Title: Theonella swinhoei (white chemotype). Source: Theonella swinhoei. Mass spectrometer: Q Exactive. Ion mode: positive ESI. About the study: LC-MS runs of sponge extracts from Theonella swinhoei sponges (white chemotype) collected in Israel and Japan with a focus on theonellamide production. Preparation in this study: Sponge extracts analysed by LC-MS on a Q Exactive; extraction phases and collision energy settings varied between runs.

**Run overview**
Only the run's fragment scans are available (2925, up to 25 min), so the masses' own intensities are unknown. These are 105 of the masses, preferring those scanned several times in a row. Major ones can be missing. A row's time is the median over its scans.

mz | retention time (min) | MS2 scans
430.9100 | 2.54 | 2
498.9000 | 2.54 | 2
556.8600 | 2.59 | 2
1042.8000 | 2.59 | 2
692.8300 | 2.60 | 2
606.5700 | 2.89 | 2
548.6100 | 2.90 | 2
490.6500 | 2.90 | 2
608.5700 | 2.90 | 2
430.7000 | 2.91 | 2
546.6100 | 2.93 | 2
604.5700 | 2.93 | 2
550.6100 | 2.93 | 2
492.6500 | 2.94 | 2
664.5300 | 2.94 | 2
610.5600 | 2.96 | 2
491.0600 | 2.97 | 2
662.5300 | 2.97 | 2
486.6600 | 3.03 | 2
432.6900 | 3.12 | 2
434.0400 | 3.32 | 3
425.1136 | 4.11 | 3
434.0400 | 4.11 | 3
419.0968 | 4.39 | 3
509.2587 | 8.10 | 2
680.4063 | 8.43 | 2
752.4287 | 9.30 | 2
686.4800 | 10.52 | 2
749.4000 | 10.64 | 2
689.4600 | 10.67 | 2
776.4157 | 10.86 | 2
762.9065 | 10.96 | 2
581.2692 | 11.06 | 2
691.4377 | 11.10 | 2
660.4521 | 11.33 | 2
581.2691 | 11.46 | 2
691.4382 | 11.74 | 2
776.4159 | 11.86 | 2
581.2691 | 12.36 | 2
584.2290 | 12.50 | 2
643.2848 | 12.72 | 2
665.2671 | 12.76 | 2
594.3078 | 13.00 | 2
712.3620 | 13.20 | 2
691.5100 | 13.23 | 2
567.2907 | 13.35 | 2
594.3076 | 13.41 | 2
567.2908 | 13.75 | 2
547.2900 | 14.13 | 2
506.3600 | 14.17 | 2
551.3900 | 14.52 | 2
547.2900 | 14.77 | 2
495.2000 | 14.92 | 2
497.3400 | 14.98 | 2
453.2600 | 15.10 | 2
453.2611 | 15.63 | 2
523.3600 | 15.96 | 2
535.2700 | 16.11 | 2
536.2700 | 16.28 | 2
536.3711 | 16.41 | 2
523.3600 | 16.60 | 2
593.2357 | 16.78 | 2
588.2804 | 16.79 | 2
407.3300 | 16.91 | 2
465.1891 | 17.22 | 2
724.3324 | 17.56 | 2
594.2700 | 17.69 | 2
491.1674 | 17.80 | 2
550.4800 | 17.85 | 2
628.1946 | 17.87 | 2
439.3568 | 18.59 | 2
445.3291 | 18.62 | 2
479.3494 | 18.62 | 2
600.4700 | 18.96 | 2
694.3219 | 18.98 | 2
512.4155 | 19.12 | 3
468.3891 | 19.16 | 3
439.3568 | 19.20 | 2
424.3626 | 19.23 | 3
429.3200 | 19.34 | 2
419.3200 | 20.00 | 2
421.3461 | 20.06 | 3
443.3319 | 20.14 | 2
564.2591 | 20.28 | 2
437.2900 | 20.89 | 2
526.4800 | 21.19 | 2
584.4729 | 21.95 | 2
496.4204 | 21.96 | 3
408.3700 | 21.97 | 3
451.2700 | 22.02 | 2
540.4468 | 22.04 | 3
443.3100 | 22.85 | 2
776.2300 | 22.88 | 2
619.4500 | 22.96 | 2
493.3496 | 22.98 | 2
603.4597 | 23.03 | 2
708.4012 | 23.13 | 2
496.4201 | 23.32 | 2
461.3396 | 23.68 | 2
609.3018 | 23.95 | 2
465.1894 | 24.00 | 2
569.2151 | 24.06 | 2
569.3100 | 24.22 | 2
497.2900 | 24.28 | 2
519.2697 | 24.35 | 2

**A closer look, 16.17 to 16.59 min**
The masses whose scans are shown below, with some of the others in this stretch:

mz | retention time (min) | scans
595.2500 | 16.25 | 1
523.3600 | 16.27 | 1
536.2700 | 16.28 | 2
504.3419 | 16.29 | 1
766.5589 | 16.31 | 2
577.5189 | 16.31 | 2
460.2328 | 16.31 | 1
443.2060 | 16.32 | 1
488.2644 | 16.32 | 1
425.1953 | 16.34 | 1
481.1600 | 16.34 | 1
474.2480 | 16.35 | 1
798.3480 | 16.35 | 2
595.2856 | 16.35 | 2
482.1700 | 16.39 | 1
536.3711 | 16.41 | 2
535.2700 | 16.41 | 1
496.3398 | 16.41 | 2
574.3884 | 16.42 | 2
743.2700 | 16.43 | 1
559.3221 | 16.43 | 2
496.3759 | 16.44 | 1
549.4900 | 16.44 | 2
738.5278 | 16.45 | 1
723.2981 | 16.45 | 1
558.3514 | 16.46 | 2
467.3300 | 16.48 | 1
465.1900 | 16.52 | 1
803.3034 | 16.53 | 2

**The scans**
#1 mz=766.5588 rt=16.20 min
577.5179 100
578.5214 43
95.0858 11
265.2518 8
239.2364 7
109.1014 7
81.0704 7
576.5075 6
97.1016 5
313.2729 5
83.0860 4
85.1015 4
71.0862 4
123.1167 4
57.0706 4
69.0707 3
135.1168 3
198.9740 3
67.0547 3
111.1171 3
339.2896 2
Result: Lipid: PG 34:1 (C40H77O10P, [M+NH4]+).
Peaks:
71.0862 = C5H11+
81.0704 = C6H9+
83.0860 = C6H11+
85.1015 = C6H13+
95.0858 = C7H11+
97.1016 = C7H13+
109.1014 = C8H13+

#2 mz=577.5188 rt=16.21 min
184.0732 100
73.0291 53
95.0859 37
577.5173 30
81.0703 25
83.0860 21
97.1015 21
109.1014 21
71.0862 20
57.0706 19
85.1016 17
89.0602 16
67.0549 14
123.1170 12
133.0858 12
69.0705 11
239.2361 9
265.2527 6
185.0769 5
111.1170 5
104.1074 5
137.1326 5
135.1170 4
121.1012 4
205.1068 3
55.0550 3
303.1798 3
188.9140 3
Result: By mass alone: 123.1170 C9H15+, 111.1170 C8H15+, 109.1014 C8H13+, 97.1015 C7H13+, 95.0859 C7H11+, 89.0602 C4H9O2+, 85.1016 C6H13+, 83.0860 C6H11+, 81.0703 C6H9+, 73.0291 C3H5O2+, 71.0862 C5H11+, 69.0705 C5H9+, 67.0549 C5H7+, 57.0706 C4H9+. No formula scored well. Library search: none.

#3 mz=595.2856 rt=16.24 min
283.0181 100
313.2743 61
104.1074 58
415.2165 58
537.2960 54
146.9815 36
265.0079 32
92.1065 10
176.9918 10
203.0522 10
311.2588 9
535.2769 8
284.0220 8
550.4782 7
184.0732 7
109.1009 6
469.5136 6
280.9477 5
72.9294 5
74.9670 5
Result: By mass alone: 109.1009 C8H13+, 104.1074 C5H14NO+. No formula scored well. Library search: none.

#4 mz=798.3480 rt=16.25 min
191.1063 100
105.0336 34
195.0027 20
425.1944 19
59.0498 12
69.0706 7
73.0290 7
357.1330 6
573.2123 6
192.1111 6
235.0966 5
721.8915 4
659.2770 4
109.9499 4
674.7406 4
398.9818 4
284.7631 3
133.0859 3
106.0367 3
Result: By mass alone: 73.0290 C3H5O2+, 69.0706 C5H9+, 59.0498 C3H7O+. No formula scored well. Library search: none.

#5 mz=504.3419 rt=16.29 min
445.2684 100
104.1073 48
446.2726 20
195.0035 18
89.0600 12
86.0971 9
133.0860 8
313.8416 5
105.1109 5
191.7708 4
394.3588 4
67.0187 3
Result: By mass alone: 104.1073 C5H14NO+, 89.0600 C4H9O2+, 86.0971 C5H12N+. No formula scored well. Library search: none.

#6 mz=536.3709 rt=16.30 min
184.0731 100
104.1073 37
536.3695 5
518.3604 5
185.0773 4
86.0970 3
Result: LPC 19:1, C27H54NO7P, [M+H]+; lysophosphatidylcholine by its class-specific fragments.
Peaks:
104.1073 = C5H14NO+
184.0731 = C5H15NO4P+
518.3604 = C27H53NO6P+ (loss of H2O)
536.3695 = C27H55NO7P+ precursor

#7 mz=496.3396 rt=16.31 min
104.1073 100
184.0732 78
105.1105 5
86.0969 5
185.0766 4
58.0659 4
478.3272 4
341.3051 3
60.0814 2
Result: lysophosphatidylcholine; LPC 16:0; C24H50NO7P; [M+H]+.
Peaks:
86.0969 = C5H12N+
104.1073 = C5H14NO+
184.0732 = C5H15NO4P+

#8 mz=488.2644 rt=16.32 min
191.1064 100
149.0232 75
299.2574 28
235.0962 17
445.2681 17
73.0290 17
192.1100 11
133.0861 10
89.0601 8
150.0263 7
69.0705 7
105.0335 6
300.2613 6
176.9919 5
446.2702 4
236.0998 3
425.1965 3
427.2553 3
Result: By mass alone: 133.0861 C6H13O3+, 89.0601 C4H9O2+, 73.0290 C3H5O2+, 69.0705 C5H9+. No formula scored well. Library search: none.

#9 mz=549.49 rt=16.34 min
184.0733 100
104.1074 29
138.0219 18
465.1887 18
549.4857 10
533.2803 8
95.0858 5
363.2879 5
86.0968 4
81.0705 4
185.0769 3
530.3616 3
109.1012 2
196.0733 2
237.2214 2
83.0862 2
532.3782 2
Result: By mass alone: 104.1074 C5H14NO+, 95.0858 C7H11+. No formula scored well. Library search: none.

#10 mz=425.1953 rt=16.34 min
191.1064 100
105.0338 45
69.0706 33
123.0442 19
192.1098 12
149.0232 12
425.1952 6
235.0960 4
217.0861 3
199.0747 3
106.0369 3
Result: By mass alone: 123.0442 C7H7O2+, 69.0706 C5H9+. No formula scored well. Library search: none.

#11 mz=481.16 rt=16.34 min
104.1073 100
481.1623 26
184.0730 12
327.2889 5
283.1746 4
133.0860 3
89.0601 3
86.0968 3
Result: By mass alone: 104.1073 C5H14NO+. No formula scored well. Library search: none.

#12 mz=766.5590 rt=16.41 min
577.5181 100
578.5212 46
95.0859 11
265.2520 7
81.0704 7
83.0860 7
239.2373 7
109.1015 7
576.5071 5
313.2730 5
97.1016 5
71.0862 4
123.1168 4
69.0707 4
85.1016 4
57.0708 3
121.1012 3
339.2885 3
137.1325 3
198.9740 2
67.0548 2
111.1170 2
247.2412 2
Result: Fragments are those of a phosphatidylglycerol (or its isomer BMP). Mass fits PG 34:1, C40H77O10P, as [M+NH4]+. Sum composition; the individual chains are not resolved.
Peaks:
81.0704 = C6H9+
83.0860 = C6H11+
95.0859 = C7H11+
97.1016 = C7H13+
109.1015 = C8H13+
239.2373 = C16H31O+

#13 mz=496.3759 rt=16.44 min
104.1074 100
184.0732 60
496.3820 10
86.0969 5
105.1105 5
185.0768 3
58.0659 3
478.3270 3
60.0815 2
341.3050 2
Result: By mass alone: 104.1074 C5H14NO+, 86.0969 C5H12N+. No formula scored well. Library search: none.

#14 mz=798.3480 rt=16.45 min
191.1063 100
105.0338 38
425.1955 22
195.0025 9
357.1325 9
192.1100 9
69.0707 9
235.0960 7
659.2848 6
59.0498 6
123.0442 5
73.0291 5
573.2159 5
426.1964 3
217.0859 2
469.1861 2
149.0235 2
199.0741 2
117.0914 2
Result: By mass alone: 123.0442 C7H7O2+, 73.0291 C3H5O2+, 69.0707 C5H9+, 59.0498 C3H7O+. No formula scored well. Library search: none.

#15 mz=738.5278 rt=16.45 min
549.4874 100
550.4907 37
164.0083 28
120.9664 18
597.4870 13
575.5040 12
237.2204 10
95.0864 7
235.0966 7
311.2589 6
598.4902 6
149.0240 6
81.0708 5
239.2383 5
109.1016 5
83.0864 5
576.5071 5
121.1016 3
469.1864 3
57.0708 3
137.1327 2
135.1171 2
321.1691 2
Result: phosphatidylglycerol (or its isomer BMP); PG 32:1; C38H73O10P; [M+NH4]+. Only the total of carbons and double bonds is known.
Peaks:
81.0708 = C6H9+
83.0864 = C6H11+
95.0864 = C7H11+
109.1016 = C8H13+
149.0240 = C8H5O3+
235.0966 = C13H15O4+
239.2383 = C16H31O+
311.2589 = C19H35O3+
549.4874 = C35H65O4+
575.5040 = C37H67O4+
597.4870 = C32H70O7P+ (loss of C6H7NO3)

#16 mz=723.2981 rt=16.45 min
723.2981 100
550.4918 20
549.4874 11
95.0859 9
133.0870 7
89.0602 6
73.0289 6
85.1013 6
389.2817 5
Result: By mass alone: 133.0870 C6H13O3+, 95.0859 C7H11+, 89.0602 C4H9O2+, 85.1013 C6H13+, 73.0289 C3H5O2+. No formula scored well. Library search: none.

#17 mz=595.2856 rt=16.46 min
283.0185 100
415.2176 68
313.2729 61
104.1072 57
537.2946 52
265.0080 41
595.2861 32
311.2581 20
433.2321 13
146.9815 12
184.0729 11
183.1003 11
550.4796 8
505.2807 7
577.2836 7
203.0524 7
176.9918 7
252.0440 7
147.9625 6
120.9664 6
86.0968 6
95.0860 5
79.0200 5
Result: By mass alone: 104.1072 C5H14NO+, 95.0860 C7H11+, 86.0968 C5H12N+. No formula scored well. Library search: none.

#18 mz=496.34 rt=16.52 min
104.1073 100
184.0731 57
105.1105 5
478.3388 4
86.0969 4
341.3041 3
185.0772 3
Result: [M+H]+ of LPC 16:0, C24H50NO7P (rule-based lipid annotation). Branching and the place of the chain on the backbone are not determined.
Peaks:
104.1073 = C5H14NO+
184.0731 = C5H15NO4P+

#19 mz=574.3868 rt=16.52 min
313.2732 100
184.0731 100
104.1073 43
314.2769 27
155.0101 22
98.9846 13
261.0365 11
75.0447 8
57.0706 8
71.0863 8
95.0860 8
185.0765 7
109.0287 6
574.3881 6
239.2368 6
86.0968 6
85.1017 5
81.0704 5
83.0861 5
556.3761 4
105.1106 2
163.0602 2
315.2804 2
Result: Fragments are those of a lysophosphatidylcholine. Mass fits LPC 22:3, C30H56NO7P, as [M+H]+. Double-bond position and branching are not determined.
Peaks:
57.0706 = C4H9+
71.0863 = C5H11+
75.0447 = C3H7O2+
81.0704 = C6H9+
83.0861 = C6H11+
85.1017 = C6H13+
86.0968 = C5H12N+
95.0860 = C7H11+
98.9846 = H4O4P+
104.1073 = C5H14NO+
109.0287 = C6H5O2+
155.0101 = C3H8O5P+
184.0731 = C5H15NO4P+
239.2368 = C16H31O+
556.3761 = C30H55NO6P+ (loss of H2O)
574.3881 = C30H57NO7P+ precursor

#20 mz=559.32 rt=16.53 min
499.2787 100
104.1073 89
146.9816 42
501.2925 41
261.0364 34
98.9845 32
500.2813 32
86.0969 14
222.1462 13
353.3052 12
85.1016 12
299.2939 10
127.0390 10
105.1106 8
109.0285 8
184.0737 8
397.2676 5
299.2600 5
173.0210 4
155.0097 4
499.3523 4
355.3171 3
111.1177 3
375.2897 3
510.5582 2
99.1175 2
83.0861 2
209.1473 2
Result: By mass alone: 109.0285 C6H5O2+, 104.1073 C5H14NO+, 86.0969 C5H12N+, 85.1016 C6H13+. No formula scored well. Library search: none.

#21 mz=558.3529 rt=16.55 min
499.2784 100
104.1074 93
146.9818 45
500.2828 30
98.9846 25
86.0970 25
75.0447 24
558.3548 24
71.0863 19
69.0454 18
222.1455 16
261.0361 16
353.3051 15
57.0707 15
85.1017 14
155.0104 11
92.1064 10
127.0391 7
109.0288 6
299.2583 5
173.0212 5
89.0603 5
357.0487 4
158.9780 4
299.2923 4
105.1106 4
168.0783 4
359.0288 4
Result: By mass alone: 127.0391 C6H7O3+, 109.0288 C6H5O2+, 104.1074 C5H14NO+, 86.0970 C5H12N+, 85.1017 C6H13+, 75.0447 C3H7O2+, 71.0863 C5H11+, 69.0454 C3H5N2+, 57.0707 C4H9+. No formula scored well. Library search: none.

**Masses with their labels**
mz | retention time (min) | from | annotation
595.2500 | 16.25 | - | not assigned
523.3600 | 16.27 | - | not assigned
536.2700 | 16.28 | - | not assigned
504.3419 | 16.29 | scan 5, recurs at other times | not assigned (perhaps background, or a peak's tail)
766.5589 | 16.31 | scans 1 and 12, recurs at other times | PG 34:1 or its isomer BMP, C40H77O10P [M+NH4]+ (perhaps background, or a peak's tail)
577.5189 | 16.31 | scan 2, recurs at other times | not assigned (perhaps background, or a peak's tail)
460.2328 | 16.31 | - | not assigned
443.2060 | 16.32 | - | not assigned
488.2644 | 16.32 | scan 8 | not assigned
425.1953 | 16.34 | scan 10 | not assigned
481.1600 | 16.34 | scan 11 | not assigned
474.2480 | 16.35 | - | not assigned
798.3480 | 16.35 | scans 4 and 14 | not assigned
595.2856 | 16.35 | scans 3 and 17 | not assigned
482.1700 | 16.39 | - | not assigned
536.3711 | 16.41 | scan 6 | LPC 19:1, C27H54NO7P [M+H]+
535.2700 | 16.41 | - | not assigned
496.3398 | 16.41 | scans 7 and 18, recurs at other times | LPC 16:0, C24H50NO7P [M+H]+ (perhaps background, or a peak's tail)
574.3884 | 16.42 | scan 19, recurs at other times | LPC 22:3, C30H56NO7P [M+H]+ (perhaps background, or a peak's tail)
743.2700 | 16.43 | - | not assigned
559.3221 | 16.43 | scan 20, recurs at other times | not assigned (perhaps background, or a peak's tail)
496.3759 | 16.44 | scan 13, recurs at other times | not assigned (perhaps background, or a peak's tail)
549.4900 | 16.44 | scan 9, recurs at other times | not assigned (perhaps background, or a peak's tail)
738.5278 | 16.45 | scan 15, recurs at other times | PG 32:1 or its isomer BMP, C38H73O10P [M+NH4]+ (perhaps background, or a peak's tail)
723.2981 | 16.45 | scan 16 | not assigned
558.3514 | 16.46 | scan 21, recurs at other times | not assigned (perhaps background, or a peak's tail)
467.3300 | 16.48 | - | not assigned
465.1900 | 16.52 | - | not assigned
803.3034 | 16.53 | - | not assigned